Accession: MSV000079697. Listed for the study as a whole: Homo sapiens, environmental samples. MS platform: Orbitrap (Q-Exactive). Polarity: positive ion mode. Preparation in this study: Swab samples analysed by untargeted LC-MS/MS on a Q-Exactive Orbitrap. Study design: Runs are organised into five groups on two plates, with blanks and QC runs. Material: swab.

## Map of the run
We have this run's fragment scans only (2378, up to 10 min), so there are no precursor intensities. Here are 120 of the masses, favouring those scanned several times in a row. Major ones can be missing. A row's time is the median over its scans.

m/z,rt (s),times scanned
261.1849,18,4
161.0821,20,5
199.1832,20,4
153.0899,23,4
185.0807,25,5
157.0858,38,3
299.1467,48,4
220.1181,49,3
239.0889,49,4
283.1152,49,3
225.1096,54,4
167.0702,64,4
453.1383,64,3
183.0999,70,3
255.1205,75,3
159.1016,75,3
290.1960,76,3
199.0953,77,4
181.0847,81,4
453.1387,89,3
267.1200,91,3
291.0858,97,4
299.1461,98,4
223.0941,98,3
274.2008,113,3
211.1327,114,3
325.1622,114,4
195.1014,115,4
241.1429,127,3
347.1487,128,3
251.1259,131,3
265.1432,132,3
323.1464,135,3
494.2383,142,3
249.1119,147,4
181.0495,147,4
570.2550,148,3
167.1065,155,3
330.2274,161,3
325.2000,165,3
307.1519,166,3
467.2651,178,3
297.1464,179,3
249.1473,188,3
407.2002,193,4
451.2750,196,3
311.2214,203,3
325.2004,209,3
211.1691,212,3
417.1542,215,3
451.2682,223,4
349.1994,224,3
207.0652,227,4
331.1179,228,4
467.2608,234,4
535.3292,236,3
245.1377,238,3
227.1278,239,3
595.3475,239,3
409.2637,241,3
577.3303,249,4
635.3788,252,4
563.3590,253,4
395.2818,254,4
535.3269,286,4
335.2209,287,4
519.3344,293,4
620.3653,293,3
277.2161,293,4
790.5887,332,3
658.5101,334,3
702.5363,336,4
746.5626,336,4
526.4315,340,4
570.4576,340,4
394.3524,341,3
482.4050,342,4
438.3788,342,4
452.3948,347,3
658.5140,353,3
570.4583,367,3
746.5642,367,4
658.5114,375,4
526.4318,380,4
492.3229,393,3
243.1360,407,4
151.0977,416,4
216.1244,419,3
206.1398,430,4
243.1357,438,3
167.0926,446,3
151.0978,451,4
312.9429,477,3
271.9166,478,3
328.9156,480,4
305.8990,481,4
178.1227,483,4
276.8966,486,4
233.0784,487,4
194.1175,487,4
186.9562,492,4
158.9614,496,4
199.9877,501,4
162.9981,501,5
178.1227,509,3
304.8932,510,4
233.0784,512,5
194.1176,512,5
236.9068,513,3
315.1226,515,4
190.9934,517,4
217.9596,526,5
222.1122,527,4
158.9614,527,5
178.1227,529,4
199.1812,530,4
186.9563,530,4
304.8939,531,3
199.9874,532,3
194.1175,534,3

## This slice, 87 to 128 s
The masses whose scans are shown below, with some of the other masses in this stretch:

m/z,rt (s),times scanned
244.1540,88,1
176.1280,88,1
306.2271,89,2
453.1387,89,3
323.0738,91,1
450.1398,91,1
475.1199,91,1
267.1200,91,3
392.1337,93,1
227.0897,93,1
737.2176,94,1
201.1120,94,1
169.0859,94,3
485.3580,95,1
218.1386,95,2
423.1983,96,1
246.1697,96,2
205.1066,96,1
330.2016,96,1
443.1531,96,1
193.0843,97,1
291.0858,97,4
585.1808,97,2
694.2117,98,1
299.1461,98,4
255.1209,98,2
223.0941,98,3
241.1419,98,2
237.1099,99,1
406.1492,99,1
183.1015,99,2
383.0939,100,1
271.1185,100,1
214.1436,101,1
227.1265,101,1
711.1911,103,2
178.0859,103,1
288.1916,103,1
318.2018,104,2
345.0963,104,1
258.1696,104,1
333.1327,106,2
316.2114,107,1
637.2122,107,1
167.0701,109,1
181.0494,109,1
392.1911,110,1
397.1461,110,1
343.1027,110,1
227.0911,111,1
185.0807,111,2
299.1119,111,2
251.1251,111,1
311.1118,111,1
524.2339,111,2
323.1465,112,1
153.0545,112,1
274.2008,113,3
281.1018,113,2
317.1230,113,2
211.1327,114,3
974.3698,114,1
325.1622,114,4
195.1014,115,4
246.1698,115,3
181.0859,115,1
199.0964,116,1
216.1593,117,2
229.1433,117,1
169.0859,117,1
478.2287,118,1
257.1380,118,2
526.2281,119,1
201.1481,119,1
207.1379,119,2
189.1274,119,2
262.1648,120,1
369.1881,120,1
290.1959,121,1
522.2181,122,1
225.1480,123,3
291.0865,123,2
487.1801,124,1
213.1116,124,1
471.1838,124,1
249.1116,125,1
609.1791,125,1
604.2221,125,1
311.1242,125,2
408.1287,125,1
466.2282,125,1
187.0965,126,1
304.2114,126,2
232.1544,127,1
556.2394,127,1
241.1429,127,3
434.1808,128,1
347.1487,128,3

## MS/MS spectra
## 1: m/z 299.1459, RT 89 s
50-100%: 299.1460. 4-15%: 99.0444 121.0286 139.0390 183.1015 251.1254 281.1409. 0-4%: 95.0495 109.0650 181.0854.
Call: Ion C13H24NaO6+, likely [M+Na]+ of C13H24O6; structure open. A better scan would help confirm this. Confidence 0.83.
Peak formulas, by exact mass: m/z 299.1460 C13H24NaO6+ (precursor) | m/z 251.1254 C12H20NaO4+ | m/z 183.1015 C10H15O3+ | m/z 181.0854 C10H13O3+ | m/z 139.0390 C7H7O3+ | m/z 121.0286 C7H5O2+ | m/z 109.0650 C7H9O+ | m/z 99.0444 C5H7O2+ | m/z 95.0495 C6H7O+

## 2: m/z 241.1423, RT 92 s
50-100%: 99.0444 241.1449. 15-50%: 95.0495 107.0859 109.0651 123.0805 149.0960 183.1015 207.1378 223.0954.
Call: Composition C13H21O4+; not identified further. A better scan would help confirm this. Confidence 0.96.
Peak formulas, by exact mass: m/z 241.1449 C13H21O4+ (precursor) | m/z 183.1015 C10H15O3+ | m/z 109.0651 C7H9O+ | m/z 107.0859 C8H11+ | m/z 99.0444 C5H7O2+ | m/z 95.0495 C6H7O+
Structure candidates for C13H20O4 [M+H]+, most likely first: tridecane-2,5,8,11-tetrone, CCC(=O)CCC(=O)CCC(=O)CCC(C)=O (0.09) | tridecane-2,5,8,12-tetrone, CC(=O)CCCC(=O)CCC(=O)CCC(C)=O (0.05) | tridecane-2,5,9,12-tetrone, CC(=O)CCC(=O)CCCC(=O)CCC(C)=O (0.05) | not listed (0.81)

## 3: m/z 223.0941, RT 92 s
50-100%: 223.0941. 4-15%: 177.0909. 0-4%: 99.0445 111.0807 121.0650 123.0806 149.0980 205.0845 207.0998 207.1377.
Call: Best ion formula, uncertain: C10H16NaO4+. Confidence 0.69.
Peak formulas, by exact mass: m/z 223.0941 C10H16NaO4+ (precursor) | m/z 205.0845 C10H14NaO3+ | m/z 121.0650 C8H9O+ | m/z 111.0807 C7H11O+ | m/z 99.0445 C5H7O2+

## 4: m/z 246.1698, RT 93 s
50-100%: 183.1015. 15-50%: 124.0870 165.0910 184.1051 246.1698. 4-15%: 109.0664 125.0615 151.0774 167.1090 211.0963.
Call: Ion C12H24NO4+, likely [M+NH4]+ of C12H20O4; structure open. A better scan would help confirm this. Confidence 0.85.
Peak formulas, by exact mass: m/z 246.1698 C12H24NO4+ (precursor) | m/z 183.1015 C10H15O3+ | m/z 165.0910 C10H13O2+

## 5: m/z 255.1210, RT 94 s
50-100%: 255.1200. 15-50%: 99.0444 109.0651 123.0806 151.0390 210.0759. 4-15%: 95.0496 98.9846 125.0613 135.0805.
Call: Best ion formula, uncertain: C11H20NaO5+. This ion alone may not settle the call. Confidence 0.78.
Peak formulas, by exact mass: m/z 255.1200 C11H20NaO5+ (precursor) | m/z 109.0651 C7H9O+ | m/z 99.0444 C5H7O2+ | m/z 95.0496 C6H7O+

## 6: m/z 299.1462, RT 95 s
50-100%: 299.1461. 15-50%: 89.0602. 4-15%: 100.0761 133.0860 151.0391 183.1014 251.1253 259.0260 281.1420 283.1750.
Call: Ion C13H24NaO6+, likely [M+Na]+ of C13H24O6; structure open. A better scan would help confirm this. Confidence 0.84.
Peak formulas, by exact mass: m/z 299.1461 C13H24NaO6+ (precursor) | m/z 251.1253 C12H20NaO4+ | m/z 183.1014 C10H15O3+ | m/z 151.0391 C8H7O3+ | m/z 133.0860 C6H13O3+ | m/z 89.0602 C4H9O2+

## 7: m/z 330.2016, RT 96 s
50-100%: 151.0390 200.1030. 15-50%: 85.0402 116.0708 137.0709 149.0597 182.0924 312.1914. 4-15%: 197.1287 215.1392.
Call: Best ion formula, uncertain: C15H28N3O5+. A better scan would help confirm this. Confidence 0.69.
Peak formulas, by exact mass: m/z 312.1914 C15H26N3O4+ | m/z 215.1392 C10H19N2O3+ | m/z 200.1030 C8H14N3O3+ | m/z 197.1287 C10H17N2O2+ | m/z 182.0924 C8H12N3O2+ | m/z 151.0390 C8H7O3+ | m/z 149.0597 C9H9O2+ | m/z 137.0709 C7H9N2O+ | m/z 116.0708 C5H10NO2+ | m/z 85.0402 C3H5N2O+

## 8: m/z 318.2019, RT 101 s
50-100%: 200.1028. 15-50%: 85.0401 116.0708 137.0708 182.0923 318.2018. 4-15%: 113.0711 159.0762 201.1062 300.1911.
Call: Best ion formula, uncertain: C14H28N3O5+. Confidence 0.61.
Peak formulas, by exact mass: m/z 318.2018 C14H28N3O5+ (precursor) | m/z 300.1911 C14H26N3O4+ | m/z 200.1028 C8H14N3O3+ | m/z 159.0762 C6H11N2O3+ | m/z 137.0708 C7H9N2O+ | m/z 116.0708 C5H10NO2+ | m/z 113.0711 C5H9N2O+ | m/z 85.0401 C3H5N2O+

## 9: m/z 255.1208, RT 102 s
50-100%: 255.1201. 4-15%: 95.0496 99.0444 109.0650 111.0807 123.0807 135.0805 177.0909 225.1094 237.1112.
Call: Best ion formula, uncertain: C11H20NaO5+. This ion alone may not settle the call. Confidence 0.76.
Peak formulas, by exact mass: m/z 255.1201 C11H20NaO5+ (precursor) | m/z 225.1094 C10H18NaO4+ | m/z 177.0909 C11H13O2+ | m/z 111.0807 C7H11O+ | m/z 109.0650 C7H9O+ | m/z 99.0444 C5H7O2+ | m/z 95.0496 C6H7O+

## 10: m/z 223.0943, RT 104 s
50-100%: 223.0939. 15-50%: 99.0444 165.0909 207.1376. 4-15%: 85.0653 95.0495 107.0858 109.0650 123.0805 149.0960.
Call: Best ion formula, uncertain: C10H16NaO4+. Confidence 0.58.
Peak formulas, by exact mass: m/z 223.0939 C10H16NaO4+ (precursor) | m/z 165.0909 C10H13O2+ | m/z 109.0650 C7H9O+ | m/z 107.0858 C8H11+ | m/z 99.0444 C5H7O2+ | m/z 95.0495 C6H7O+ | m/z 85.0653 C5H9O+

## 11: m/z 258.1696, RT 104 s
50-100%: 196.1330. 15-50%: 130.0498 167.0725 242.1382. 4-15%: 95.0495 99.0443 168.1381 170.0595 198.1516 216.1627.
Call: Best ion formula, uncertain: C13H24NO4+. Confidence 0.79.
Peak formulas, by exact mass: m/z 242.1382 C12H20NO4+ | m/z 196.1330 C11H18NO2+ | m/z 168.1381 C10H18NO+ | m/z 130.0498 C5H8NO3+ | m/z 99.0443 C5H7O2+ | m/z 95.0495 C6H7O+

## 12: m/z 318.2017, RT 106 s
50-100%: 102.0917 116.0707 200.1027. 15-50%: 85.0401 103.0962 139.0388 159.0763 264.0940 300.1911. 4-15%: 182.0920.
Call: Ion C14H28N3O5+, likely [M+H]+ of C14H27N3O5; structure open. A better scan would help confirm this. Confidence 0.74.
Peak formulas, by exact mass: m/z 300.1911 C14H26N3O4+ | m/z 200.1027 C8H14N3O3+ | m/z 159.0763 C6H11N2O3+ | m/z 139.0388 C7H7O3+ | m/z 116.0707 C5H10NO2+ | m/z 102.0917 C5H12NO+ | m/z 85.0401 C3H5N2O+

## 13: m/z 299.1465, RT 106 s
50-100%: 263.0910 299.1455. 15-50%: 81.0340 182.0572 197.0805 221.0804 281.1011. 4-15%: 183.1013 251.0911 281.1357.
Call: Losses from the precursor: H2O to 281.1357. Low-mass fragments fit 81.0340 C5H5O+.

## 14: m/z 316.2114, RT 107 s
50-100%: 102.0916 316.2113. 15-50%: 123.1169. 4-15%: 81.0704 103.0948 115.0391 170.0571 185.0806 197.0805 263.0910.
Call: Ion C16H30NO5+, likely [M+H]+ of C16H29NO5; structure open. Confidence 0.87.
Peak formulas, by exact mass: m/z 316.2113 C16H30NO5+ (precursor) | m/z 185.0806 C9H13O4+ | m/z 123.1169 C9H15+ | m/z 115.0391 C5H7O3+ | m/z 102.0916 C5H12NO+ | m/z 81.0704 C6H9+
Structure candidates for C16H29NO5 [M+H]+, most likely first: COC(=O)CCC(=O)OCCN1C(C)(C)CC(O)CC1(C)C (0.11) | CC1(C)CC(OC(=O)CCCC(=O)O)CC(C)(C)N1CCO (in silico) (0.03) | COC(=O)CCC(=O)OC1CC(C)(C)N(CCO)C(C)(C)C1 (in silico) (0.03) | not listed (0.83)

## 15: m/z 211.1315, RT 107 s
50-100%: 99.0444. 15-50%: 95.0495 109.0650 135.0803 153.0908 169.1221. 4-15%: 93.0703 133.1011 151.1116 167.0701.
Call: Composition C12H19O3+; not identified further. Confidence 1.00.
Peak formulas, by exact mass: m/z 169.1221 C10H17O2+ | m/z 167.0701 C9H11O3+ | m/z 151.1116 C10H15O+ | m/z 133.1011 C10H13+ | m/z 109.0650 C7H9O+ | m/z 99.0444 C5H7O2+ | m/z 95.0495 C6H7O+ | m/z 93.0703 C7H9+

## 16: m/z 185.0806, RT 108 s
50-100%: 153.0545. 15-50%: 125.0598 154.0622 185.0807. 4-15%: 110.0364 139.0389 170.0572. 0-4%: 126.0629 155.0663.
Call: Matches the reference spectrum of 3,4,5-Trimethoxyphenol. Formula C9H12O4, ion [M+H]+, structure COc1cc(O)cc(OC)c1OC. Isomers are not excluded.
Peak formulas, by exact mass: m/z 185.0807 C9H13O4+ (precursor) | m/z 154.0622 C8H10O3+• | m/z 153.0545 C8H9O3+ | m/z 139.0389 C7H7O3+ | m/z 125.0598 C7H9O2+

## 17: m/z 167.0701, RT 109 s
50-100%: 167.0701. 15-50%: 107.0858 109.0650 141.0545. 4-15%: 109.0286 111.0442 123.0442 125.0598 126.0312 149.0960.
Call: Composition C9H11O3+; not identified further. Confidence 1.00.
Peak formulas, by exact mass: m/z 167.0701 C9H11O3+ (precursor) | m/z 141.0545 C7H9O3+ | m/z 126.0312 C6H6O3+• | m/z 125.0598 C7H9O2+ | m/z 123.0442 C7H7O2+ | m/z 111.0442 C6H7O2+ | m/z 109.0650 C7H9O+ | m/z 109.0286 C6H5O2+

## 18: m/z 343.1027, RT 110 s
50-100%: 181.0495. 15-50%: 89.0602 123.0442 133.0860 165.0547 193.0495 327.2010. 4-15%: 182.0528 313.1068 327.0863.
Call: Composition C15H19O9+; not identified further. Confidence 0.99.
Peak formulas, by exact mass: m/z 193.0495 C10H9O4+ | m/z 181.0495 C9H9O4+ | m/z 165.0547 C9H9O3+ | m/z 133.0860 C6H13O3+ | m/z 123.0442 C7H7O2+ | m/z 89.0602 C4H9O2+

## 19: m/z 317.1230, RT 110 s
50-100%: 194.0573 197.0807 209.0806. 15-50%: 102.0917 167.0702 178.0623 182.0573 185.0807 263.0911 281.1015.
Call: Ion C14H21O8+, likely [M+H]+ of C14H20O8; structure open. Confidence 0.96.
Peak formulas, by exact mass: m/z 281.1015 C14H17O6+ | m/z 263.0911 C14H15O5+ | m/z 209.0806 C11H13O4+ | m/z 197.0807 C10H13O4+ | m/z 194.0573 C10H10O4+• | m/z 185.0807 C9H13O4+ | m/z 182.0573 C9H10O4+• | m/z 178.0623 C10H10O3+• | m/z 167.0702 C9H11O3+

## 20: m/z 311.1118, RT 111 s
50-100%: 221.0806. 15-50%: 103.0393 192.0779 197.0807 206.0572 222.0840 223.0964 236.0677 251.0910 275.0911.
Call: Composition C15H19O7+; not identified further. Confidence 0.99.
Peak formulas, by exact mass: m/z 275.0911 C15H15O5+ | m/z 251.0910 C13H15O5+ | m/z 236.0677 C12H12O5+• | m/z 223.0964 C12H15O4+ | m/z 221.0806 C12H13O4+ | m/z 206.0572 C11H10O4+• | m/z 197.0807 C10H13O4+ | m/z 192.0779 C11H12O3+• | m/z 103.0393 C4H7O3+

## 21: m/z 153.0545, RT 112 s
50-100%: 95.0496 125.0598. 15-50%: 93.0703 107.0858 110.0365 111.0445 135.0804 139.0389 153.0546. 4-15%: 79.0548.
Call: Composition C8H9O3+; not identified further. Possibly formed in the source. Confidence 1.00.
Peak formulas, by exact mass: m/z 153.0546 C8H9O3+ (precursor) | m/z 139.0389 C7H7O3+ | m/z 125.0598 C7H9O2+ | m/z 111.0445 C6H7O2+ | m/z 110.0365 C6H6O2+• | m/z 95.0496 C6H7O+ | m/z 79.0548 C6H7+

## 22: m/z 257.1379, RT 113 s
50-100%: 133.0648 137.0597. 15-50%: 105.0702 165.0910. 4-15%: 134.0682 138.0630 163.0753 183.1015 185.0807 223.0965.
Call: Composition C13H21O5+; not identified further. Confidence 0.99.
Peak formulas, by exact mass: m/z 223.0965 C12H15O4+ | m/z 185.0807 C9H13O4+ | m/z 183.1015 C10H15O3+ | m/z 165.0910 C10H13O2+ | m/z 163.0753 C10H11O2+ | m/z 137.0597 C8H9O2+ | m/z 133.0648 C9H9O+ | m/z 105.0702 C8H9+

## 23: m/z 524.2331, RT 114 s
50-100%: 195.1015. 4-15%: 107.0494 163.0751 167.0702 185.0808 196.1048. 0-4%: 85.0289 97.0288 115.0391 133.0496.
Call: Ion C22H38NO13+, likely [M+NH4]+ of C22H34O13; structure open. Confidence 1.00.
Peak formulas, by exact mass: m/z 195.1015 C11H15O3+ | m/z 185.0808 C9H13O4+ | m/z 167.0702 C9H11O3+ | m/z 163.0751 C10H11O2+ | m/z 107.0494 C7H7O+

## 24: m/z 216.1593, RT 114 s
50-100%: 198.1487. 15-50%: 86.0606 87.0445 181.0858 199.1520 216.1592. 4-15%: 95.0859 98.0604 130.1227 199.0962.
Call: Ion C11H22NO3+, likely [M+H]+ of C11H21NO3; structure open. Confidence 0.95.
Peak formulas, by exact mass: m/z 216.1592 C11H22NO3+ (precursor) | m/z 198.1487 C11H20NO2+ | m/z 130.1227 C7H16NO+ | m/z 98.0604 C5H8NO+ | m/z 95.0859 C7H11+ | m/z 87.0445 C4H7O2+ | m/z 86.0606 C4H8NO+

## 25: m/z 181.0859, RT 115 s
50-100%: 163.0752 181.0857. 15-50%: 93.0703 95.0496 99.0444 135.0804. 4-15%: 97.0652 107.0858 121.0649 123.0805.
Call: Composition C10H13O3+; not identified further. Confidence 1.00.
Peak formulas, by exact mass: m/z 181.0857 C10H13O3+ (precursor) | m/z 163.0752 C10H11O2+ | m/z 121.0649 C8H9O+ | m/z 107.0858 C8H11+ | m/z 99.0444 C5H7O2+ | m/z 97.0652 C6H9O+ | m/z 95.0496 C6H7O+ | m/z 93.0703 C7H9+

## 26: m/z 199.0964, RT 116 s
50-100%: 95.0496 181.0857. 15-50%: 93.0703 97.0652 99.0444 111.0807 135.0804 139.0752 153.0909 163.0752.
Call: Ion C10H15O4+, likely [M+H]+ of C10H14O4; structure open. Confidence 0.84.
Peak formulas, by exact mass: m/z 181.0857 C10H13O3+ | m/z 163.0752 C10H11O2+ | m/z 139.0752 C8H11O2+ | m/z 111.0807 C7H11O+ | m/z 99.0444 C5H7O2+ | m/z 97.0652 C6H9O+ | m/z 95.0496 C6H7O+ | m/z 93.0703 C7H9+

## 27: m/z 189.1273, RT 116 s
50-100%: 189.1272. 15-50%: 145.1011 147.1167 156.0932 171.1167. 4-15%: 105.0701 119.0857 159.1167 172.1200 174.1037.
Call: Composition C13H17O+; not identified further. Confidence 1.00.
Peak formulas, by exact mass: m/z 189.1272 C13H17O+ (precursor) | m/z 174.1037 C12H14O+• | m/z 171.1167 C13H15+ | m/z 159.1167 C12H15+ | m/z 156.0932 C12H12+• | m/z 147.1167 C11H15+ | m/z 145.1011 C11H13+ | m/z 119.0857 C9H11+ | m/z 105.0701 C8H9+

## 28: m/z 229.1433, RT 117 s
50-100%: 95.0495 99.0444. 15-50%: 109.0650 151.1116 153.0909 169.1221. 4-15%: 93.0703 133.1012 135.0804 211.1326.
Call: Composition C12H21O4+; not identified further. Confidence 1.00.
Peak formulas, by exact mass: m/z 211.1326 C12H19O3+ | m/z 169.1221 C10H17O2+ | m/z 151.1116 C10H15O+ | m/z 133.1012 C10H13+ | m/z 109.0650 C7H9O+ | m/z 99.0444 C5H7O2+ | m/z 95.0495 C6H7O+ | m/z 93.0703 C7H9+

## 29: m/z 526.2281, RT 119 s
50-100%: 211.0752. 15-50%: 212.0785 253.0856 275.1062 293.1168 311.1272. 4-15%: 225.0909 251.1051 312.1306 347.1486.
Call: Ion C25H36NO11+, likely [M+NH4]+ of C25H32O11; structure open. Confidence 0.99. Class: Diarylheptanoids.
Peak formulas, by exact mass: m/z 347.1486 C19H23O6+ | m/z 275.1062 C19H15O2+ | m/z 253.0856 C16H13O3+ | m/z 225.0909 C15H13O2+ | m/z 211.0752 C14H11O2+

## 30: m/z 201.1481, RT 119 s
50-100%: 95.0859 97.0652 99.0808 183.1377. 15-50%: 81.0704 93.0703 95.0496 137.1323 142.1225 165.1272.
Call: Composition C11H21O3+; not identified further. Confidence 1.00.
Peak formulas, by exact mass: m/z 183.1377 C11H19O2+ | m/z 165.1272 C11H17O+ | m/z 137.1323 C10H17+ | m/z 99.0808 C6H11O+ | m/z 97.0652 C6H9O+ | m/z 95.0859 C7H11+ | m/z 95.0496 C6H7O+ | m/z 93.0703 C7H9+ | m/z 81.0704 C6H9+

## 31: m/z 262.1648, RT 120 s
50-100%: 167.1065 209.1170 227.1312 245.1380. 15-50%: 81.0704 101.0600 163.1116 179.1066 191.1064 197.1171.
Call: Composition C12H24NO5+; not identified further. Confidence 1.00.
Peak formulas, by exact mass: m/z 245.1380 C12H21O5+ | m/z 209.1170 C12H17O3+ | m/z 197.1171 C11H17O3+ | m/z 191.1064 C12H15O2+ | m/z 179.1066 C11H15O2+ | m/z 167.1065 C10H15O2+ | m/z 163.1116 C11H15O+ | m/z 101.0600 C5H9O2+ | m/z 81.0704 C6H9+

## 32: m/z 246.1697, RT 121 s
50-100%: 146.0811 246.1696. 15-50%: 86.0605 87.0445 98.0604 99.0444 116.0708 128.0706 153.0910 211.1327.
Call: Composition C12H24NO4+; not identified further. Confidence 0.99.
Peak formulas, by exact mass: m/z 246.1696 C12H24NO4+ (precursor) | m/z 211.1327 C12H19O3+ | m/z 99.0444 C5H7O2+ | m/z 87.0445 C4H7O2+

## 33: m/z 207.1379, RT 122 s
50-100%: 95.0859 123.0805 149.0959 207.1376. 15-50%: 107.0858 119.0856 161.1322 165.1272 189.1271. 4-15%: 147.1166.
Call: Composition C13H19O2+; not identified further. Confidence 1.00.
Peak formulas, by exact mass: m/z 207.1376 C13H19O2+ (precursor) | m/z 189.1271 C13H17O+ | m/z 165.1272 C11H17O+ | m/z 161.1322 C12H17+ | m/z 147.1166 C11H15+ | m/z 119.0856 C9H11+ | m/z 107.0858 C8H11+ | m/z 95.0859 C7H11+

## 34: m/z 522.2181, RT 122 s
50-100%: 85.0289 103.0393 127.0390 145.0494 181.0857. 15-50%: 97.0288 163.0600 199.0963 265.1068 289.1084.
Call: Ion C22H36NO13+, likely [M+NH4]+ of C22H32O13; structure open. Confidence 0.99.
Peak formulas, by exact mass: m/z 265.1068 C14H17O5+ | m/z 199.0963 C10H15O4+ | m/z 181.0857 C10H13O3+ | m/z 163.0600 C6H11O5+ | m/z 145.0494 C6H9O4+ | m/z 127.0390 C6H7O3+ | m/z 103.0393 C4H7O3+ | m/z 97.0288 C5H5O2+ | m/z 85.0289 C4H5O2+

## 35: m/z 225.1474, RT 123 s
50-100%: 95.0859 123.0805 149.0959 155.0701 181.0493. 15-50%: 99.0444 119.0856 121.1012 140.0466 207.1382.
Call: Ion C13H21O3+, likely [M+H]+ of C13H20O3; structure open. Confidence 0.96.
Peak formulas, by exact mass: m/z 207.1382 C13H19O2+ | m/z 155.0701 C8H11O3+ | m/z 140.0466 C7H8O3+• | m/z 119.0856 C9H11+ | m/z 99.0444 C5H7O2+ | m/z 95.0859 C7H11+

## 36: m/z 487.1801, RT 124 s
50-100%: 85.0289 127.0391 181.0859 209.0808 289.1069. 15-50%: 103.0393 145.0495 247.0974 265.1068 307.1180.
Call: Composition C22H31O12+; not identified further. Confidence 0.98.
Peak formulas, by exact mass: m/z 307.1180 C16H19O6+ | m/z 289.1069 C16H17O5+ | m/z 265.1068 C14H17O5+ | m/z 247.0974 C14H15O4+ | m/z 209.0808 C11H13O4+ | m/z 181.0859 C10H13O3+ | m/z 145.0495 C6H9O4+ | m/z 127.0391 C6H7O3+ | m/z 103.0393 C4H7O3+ | m/z 85.0289 C4H5O2+

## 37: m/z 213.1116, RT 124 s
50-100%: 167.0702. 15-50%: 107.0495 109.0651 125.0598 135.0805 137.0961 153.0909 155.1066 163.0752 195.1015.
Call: Composition C11H17O4+; not identified further. Confidence 1.00.
Peak formulas, by exact mass: m/z 195.1015 C11H15O3+ | m/z 167.0702 C9H11O3+ | m/z 163.0752 C10H11O2+ | m/z 155.1066 C9H15O2+ | m/z 137.0961 C9H13O+ | m/z 125.0598 C7H9O2+ | m/z 109.0651 C7H9O+ | m/z 107.0495 C7H7O+

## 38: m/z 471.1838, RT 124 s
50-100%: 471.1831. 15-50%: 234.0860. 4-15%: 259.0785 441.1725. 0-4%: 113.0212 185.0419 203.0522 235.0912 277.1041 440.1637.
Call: Ion C20H32NaO11+, likely [M+Na]+ of C20H32O11; structure open. Confidence 0.99.
Peak formulas, by exact mass: m/z 471.1831 C20H32NaO11+ (precursor) | m/z 441.1725 C19H30NaO10+ | m/z 440.1637 C19H29NaO10+• | m/z 277.1041 C13H18NaO5+ | m/z 259.0785 C9H16NaO7+ | m/z 234.0860 C11H15NaO4+• | m/z 203.0522 C6H12NaO6+ | m/z 185.0419 C6H10NaO5+ | m/z 113.0212 C3H6NaO3+
Structure candidates for C20H32O11 [M+Na]+, most likely first: COc1cc(CCCO)cc(OC)c1OC(CO)COC1OC(CO)C(O)C(O)C1O (in silico) (0.19) | COc1cc(OC(CO)COC2OC(CO)C(O)C(O)C2O)c(OC)cc1CCCO (0.13) | not listed (0.68)

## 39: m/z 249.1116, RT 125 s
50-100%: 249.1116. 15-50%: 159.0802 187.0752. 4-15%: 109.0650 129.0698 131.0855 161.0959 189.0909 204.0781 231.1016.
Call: Composition C14H17O4+; not identified further. Confidence 1.00.
Peak formulas, by exact mass: m/z 249.1116 C14H17O4+ (precursor) | m/z 231.1016 C14H15O3+ | m/z 204.0781 C12H12O3+• | m/z 189.0909 C12H13O2+ | m/z 187.0752 C12H11O2+ | m/z 161.0959 C11H13O+ | m/z 159.0802 C11H11O+ | m/z 131.0855 C10H11+ | m/z 129.0698 C10H9+ | m/z 109.0650 C7H9O+

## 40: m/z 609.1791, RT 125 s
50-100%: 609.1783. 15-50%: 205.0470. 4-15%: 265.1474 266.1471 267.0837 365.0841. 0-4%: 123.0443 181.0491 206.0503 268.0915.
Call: Ion C26H34NaO15+, likely [M+Na]+ of C26H34O15; structure open. Confidence 0.98.
Peak formulas, by exact mass: m/z 609.1783 C26H34NaO15+ (precursor) | m/z 365.0841 C15H18NaO9+ | m/z 267.0837 C11H16NaO6+ | m/z 205.0470 C9H10NaO4+ | m/z 181.0491 C9H9O4+ | m/z 123.0443 C7H7O2+
Structure candidates for C26H34O15 [M+Na]+, most likely first: COc1cc(C(=O)OCC2OC(OC(CO)C(O)c3cc(OC)c(O)c(OC)c3)C(O)C(O)C2O)cc(OC)c1O (0.31) | COc1cc(C(=O)OCC2OC(Oc3c(OC)cc(C(O)C(O)CO)cc3OC)C(O)C(O)C2O)cc(OC)c1O (in silico) (0.11) | not listed (0.58)

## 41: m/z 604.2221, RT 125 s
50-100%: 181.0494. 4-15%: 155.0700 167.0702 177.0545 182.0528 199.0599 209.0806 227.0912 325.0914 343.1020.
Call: Appears at about the same time as scan 40, and together they fit one molecule, C26H34O15, as [M+Na]+ there and [M+NH4]+ here. That would make the ion C26H38NO15+.
Peak formulas, by exact mass: m/z 343.1020 C15H19O9+ | m/z 325.0914 C15H17O8+ | m/z 227.0912 C11H15O5+ | m/z 209.0806 C11H13O4+ | m/z 199.0599 C9H11O5+ | m/z 181.0494 C9H9O4+ | m/z 177.0545 C10H9O3+ | m/z 167.0702 C9H11O3+ | m/z 155.0700 C8H11O3+
Structure candidates for C26H34O15 [M+NH4]+, most likely first: COc1cc(C(=O)OCC2OC(OC(CO)C(O)c3cc(OC)c(O)c(OC)c3)C(O)C(O)C2O)cc(OC)c1O (0.45) | COc1cc(C(=O)OCC2OC(Oc3c(OC)cc(C(O)C(O)CO)cc3OC)C(O)C(O)C2O)cc(OC)c1O (in silico) (0.10) | not listed (0.45)

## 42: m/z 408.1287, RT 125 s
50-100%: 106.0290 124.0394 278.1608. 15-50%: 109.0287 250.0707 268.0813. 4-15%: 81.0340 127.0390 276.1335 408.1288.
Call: Ion C19H22NO9+, likely [M+H]+ of C19H21NO9; structure open. Confidence 0.96.
Peak formulas, by exact mass: m/z 408.1288 C19H22NO9+ (precursor) | m/z 268.0813 C12H14NO6+ | m/z 250.0707 C12H12NO5+ | m/z 127.0390 C6H7O3+ | m/z 124.0394 C6H6NO2+ | m/z 109.0287 C6H5O2+ | m/z 106.0290 C6H4NO+ | m/z 81.0340 C5H5O+
Structure candidates for C19H21NO9 [M+H]+, most likely first: COc1cc(O)ccc1OC1OC(COC(=O)c2cccnc2)C(O)C(O)C1O (in silico) (0.07) | COc1cc(OC2OC(COC(=O)c3cccnc3)C(O)C(O)C2O)ccc1O (in silico) (0.03) | not listed (0.90)

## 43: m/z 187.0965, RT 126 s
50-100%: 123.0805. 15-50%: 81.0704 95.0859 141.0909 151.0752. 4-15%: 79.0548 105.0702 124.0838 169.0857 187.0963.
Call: Composition C9H15O4+; not identified further. Confidence 1.00.
Peak formulas, by exact mass: m/z 187.0963 C9H15O4+ (precursor) | m/z 169.0857 C9H13O3+ | m/z 151.0752 C9H11O2+ | m/z 141.0909 C8H13O2+ | m/z 105.0702 C8H9+ | m/z 95.0859 C7H11+ | m/z 81.0704 C6H9+ | m/z 79.0548 C6H7+

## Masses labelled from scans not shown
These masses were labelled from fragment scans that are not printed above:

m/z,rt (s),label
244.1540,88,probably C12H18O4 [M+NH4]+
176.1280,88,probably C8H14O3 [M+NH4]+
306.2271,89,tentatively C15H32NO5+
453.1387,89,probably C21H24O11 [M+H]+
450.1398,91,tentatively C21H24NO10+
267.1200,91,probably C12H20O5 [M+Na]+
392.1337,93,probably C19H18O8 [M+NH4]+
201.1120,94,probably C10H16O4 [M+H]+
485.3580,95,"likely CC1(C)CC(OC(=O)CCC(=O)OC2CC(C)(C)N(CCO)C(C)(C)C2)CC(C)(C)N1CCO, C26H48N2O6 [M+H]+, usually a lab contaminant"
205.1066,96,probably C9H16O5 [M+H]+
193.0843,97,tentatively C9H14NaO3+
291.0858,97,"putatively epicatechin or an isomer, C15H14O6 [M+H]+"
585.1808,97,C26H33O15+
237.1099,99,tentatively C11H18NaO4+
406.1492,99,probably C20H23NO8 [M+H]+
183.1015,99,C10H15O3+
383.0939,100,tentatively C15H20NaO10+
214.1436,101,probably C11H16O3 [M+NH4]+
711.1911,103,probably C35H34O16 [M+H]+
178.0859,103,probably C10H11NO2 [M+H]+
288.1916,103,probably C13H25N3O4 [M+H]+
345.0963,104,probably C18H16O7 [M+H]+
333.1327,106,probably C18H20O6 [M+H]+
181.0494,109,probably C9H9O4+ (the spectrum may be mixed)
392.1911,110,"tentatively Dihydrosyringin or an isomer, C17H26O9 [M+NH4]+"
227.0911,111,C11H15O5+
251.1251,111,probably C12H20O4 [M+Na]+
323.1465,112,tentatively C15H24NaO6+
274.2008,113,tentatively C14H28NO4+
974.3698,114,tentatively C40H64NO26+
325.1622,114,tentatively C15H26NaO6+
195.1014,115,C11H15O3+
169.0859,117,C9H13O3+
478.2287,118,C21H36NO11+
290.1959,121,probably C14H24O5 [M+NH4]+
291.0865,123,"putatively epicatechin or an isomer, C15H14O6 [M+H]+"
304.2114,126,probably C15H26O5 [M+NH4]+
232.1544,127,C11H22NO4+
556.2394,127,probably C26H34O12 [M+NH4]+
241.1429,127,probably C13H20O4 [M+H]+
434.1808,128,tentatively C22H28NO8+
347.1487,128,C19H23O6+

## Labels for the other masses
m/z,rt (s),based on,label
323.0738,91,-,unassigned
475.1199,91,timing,probably [M+Na]+ of the molecule that gives 453.1387 (C21H24O11)
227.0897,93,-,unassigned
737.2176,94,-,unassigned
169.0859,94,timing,probably [M+H-2H2O]+ of the molecule that gives 205.1066 (C9H16O5)
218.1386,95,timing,probably [M+NH4]+ of the molecule that gives 201.1120 (C10H16O4)
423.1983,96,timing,probably [2M+Na]+ of the molecule that gives 201.1120 (C10H16O4)
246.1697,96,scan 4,probably C12H20O4 [M+NH4]+
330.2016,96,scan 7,tentatively C15H28N3O5+
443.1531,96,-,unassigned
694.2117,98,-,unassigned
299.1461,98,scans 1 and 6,probably C13H24O6 [M+Na]+
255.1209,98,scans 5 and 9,tentatively C11H20NaO5+
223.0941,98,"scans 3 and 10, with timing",probably [M+Na]+ of the molecule that gives 201.1120 (C10H16O4)
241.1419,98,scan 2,probably C13H21O4+
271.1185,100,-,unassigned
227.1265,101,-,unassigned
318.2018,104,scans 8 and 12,probably C14H27N3O5 [M+H]+
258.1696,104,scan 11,tentatively C13H24NO4+
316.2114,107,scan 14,probably C16H29NO5 [M+H]+
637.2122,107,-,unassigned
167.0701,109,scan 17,C9H11O3+
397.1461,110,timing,probably [M+Na]+ of the molecule that gives 392.1911 (tentatively Dihydrosyringin or an isomer)
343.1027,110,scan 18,C15H19O9+
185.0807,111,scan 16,"putatively 3,4,5-Trimethoxyphenol, C9H12O4 [M+H]+"
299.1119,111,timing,probably [M+H-H2O]+ of the molecule that gives 317.1230 (C14H20O8)
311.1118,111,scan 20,C15H19O7+
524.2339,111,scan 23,probably C22H34O13 [M+NH4]+
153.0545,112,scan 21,C8H9O3+
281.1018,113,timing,probably [M+H-2H2O]+ of the molecule that gives 317.1230 (C14H20O8)
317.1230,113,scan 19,probably C14H20O8 [M+H]+
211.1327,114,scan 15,C12H19O3+
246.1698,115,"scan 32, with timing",probably [M+NH4]+ of the molecule that gives 251.1251 (C12H20O4)
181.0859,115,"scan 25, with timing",probably [M+H-H2O]+ of the molecule that gives 199.0964 (C10H14O4)
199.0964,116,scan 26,probably C10H14O4 [M+H]+
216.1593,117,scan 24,probably C11H21NO3 [M+H]+
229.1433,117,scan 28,C12H21O4+
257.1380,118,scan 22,C13H21O5+
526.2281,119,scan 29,probably C25H32O11 [M+NH4]+
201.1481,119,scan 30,C11H21O3+
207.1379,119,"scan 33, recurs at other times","C13H19O2+ (perhaps background, or a peak's tail)"
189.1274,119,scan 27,C13H17O+
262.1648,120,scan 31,C12H24NO5+
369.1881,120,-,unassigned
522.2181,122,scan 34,probably C22H32O13 [M+NH4]+
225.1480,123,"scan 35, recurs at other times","probably C13H20O3 [M+H]+ (perhaps background, or a peak's tail)"
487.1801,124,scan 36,C22H31O12+
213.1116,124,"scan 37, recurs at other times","C11H17O4+ (perhaps background, or a peak's tail)"
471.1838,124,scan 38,probably C20H32O11 [M+Na]+
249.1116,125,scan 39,C14H17O4+
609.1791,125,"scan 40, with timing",probably [M+Na]+ of the molecule that gives 604.2221 (C26H34O15)
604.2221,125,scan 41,probably C26H34O15 [M+NH4]+
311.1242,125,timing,probably [M+K]+ of the molecule that gives 290.1959 (C14H24O5)
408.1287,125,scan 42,probably C19H21NO9 [M+H]+
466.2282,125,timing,probably [M+NH4]+ of the molecule that gives 471.1838 (C20H32O11)
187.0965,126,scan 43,C9H15O4+

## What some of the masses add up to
- At 89 s, 2 masses probably come from one molecule, C21H24O11: 453.1387 [M+H]+ and 475.1199 [M+Na]+.
- At 94 s, 4 masses probably come from one molecule, C10H16O4: 201.1120 [M+H]+, 223.0941 [M+Na]+, 218.1386 [M+NH4]+ and 423.1983 [2M+Na]+.
- At 96 s, 2 masses probably come from one molecule, C9H16O5: 205.1066 [M+H]+ and 169.0859 [M+H-2H2O]+.
- At 110 s, 2 masses probably come from one molecule, tentatively Dihydrosyringin or an isomer (C17H26O9): 392.1911 [M+NH4]+ and 397.1461 [M+Na]+.
- At 111 s, 2 masses probably come from one molecule, C12H20O4: 251.1251 [M+Na]+ and 246.1698 [M+NH4]+.
- At 113 s, 3 masses probably come from one molecule, C14H20O8: 317.1230 [M+H]+, 299.1119 [M+H-H2O]+ and 281.1018 [M+H-2H2O]+.
- At 116 s, 2 masses probably come from one molecule, C10H14O4: 199.0964 [M+H]+ and 181.0859 [M+H-H2O]+.
- At 121 s, 2 masses probably come from one molecule, C14H24O5: 290.1959 [M+NH4]+ and 311.1242 [M+K]+.
- At 124 s, 2 masses probably come from one molecule, C20H32O11: 471.1838 [M+Na]+ and 466.2282 [M+NH4]+.
- At 125 s, 2 masses probably come from one molecule, C26H34O15: 604.2221 [M+NH4]+ and 609.1791 [M+Na]+.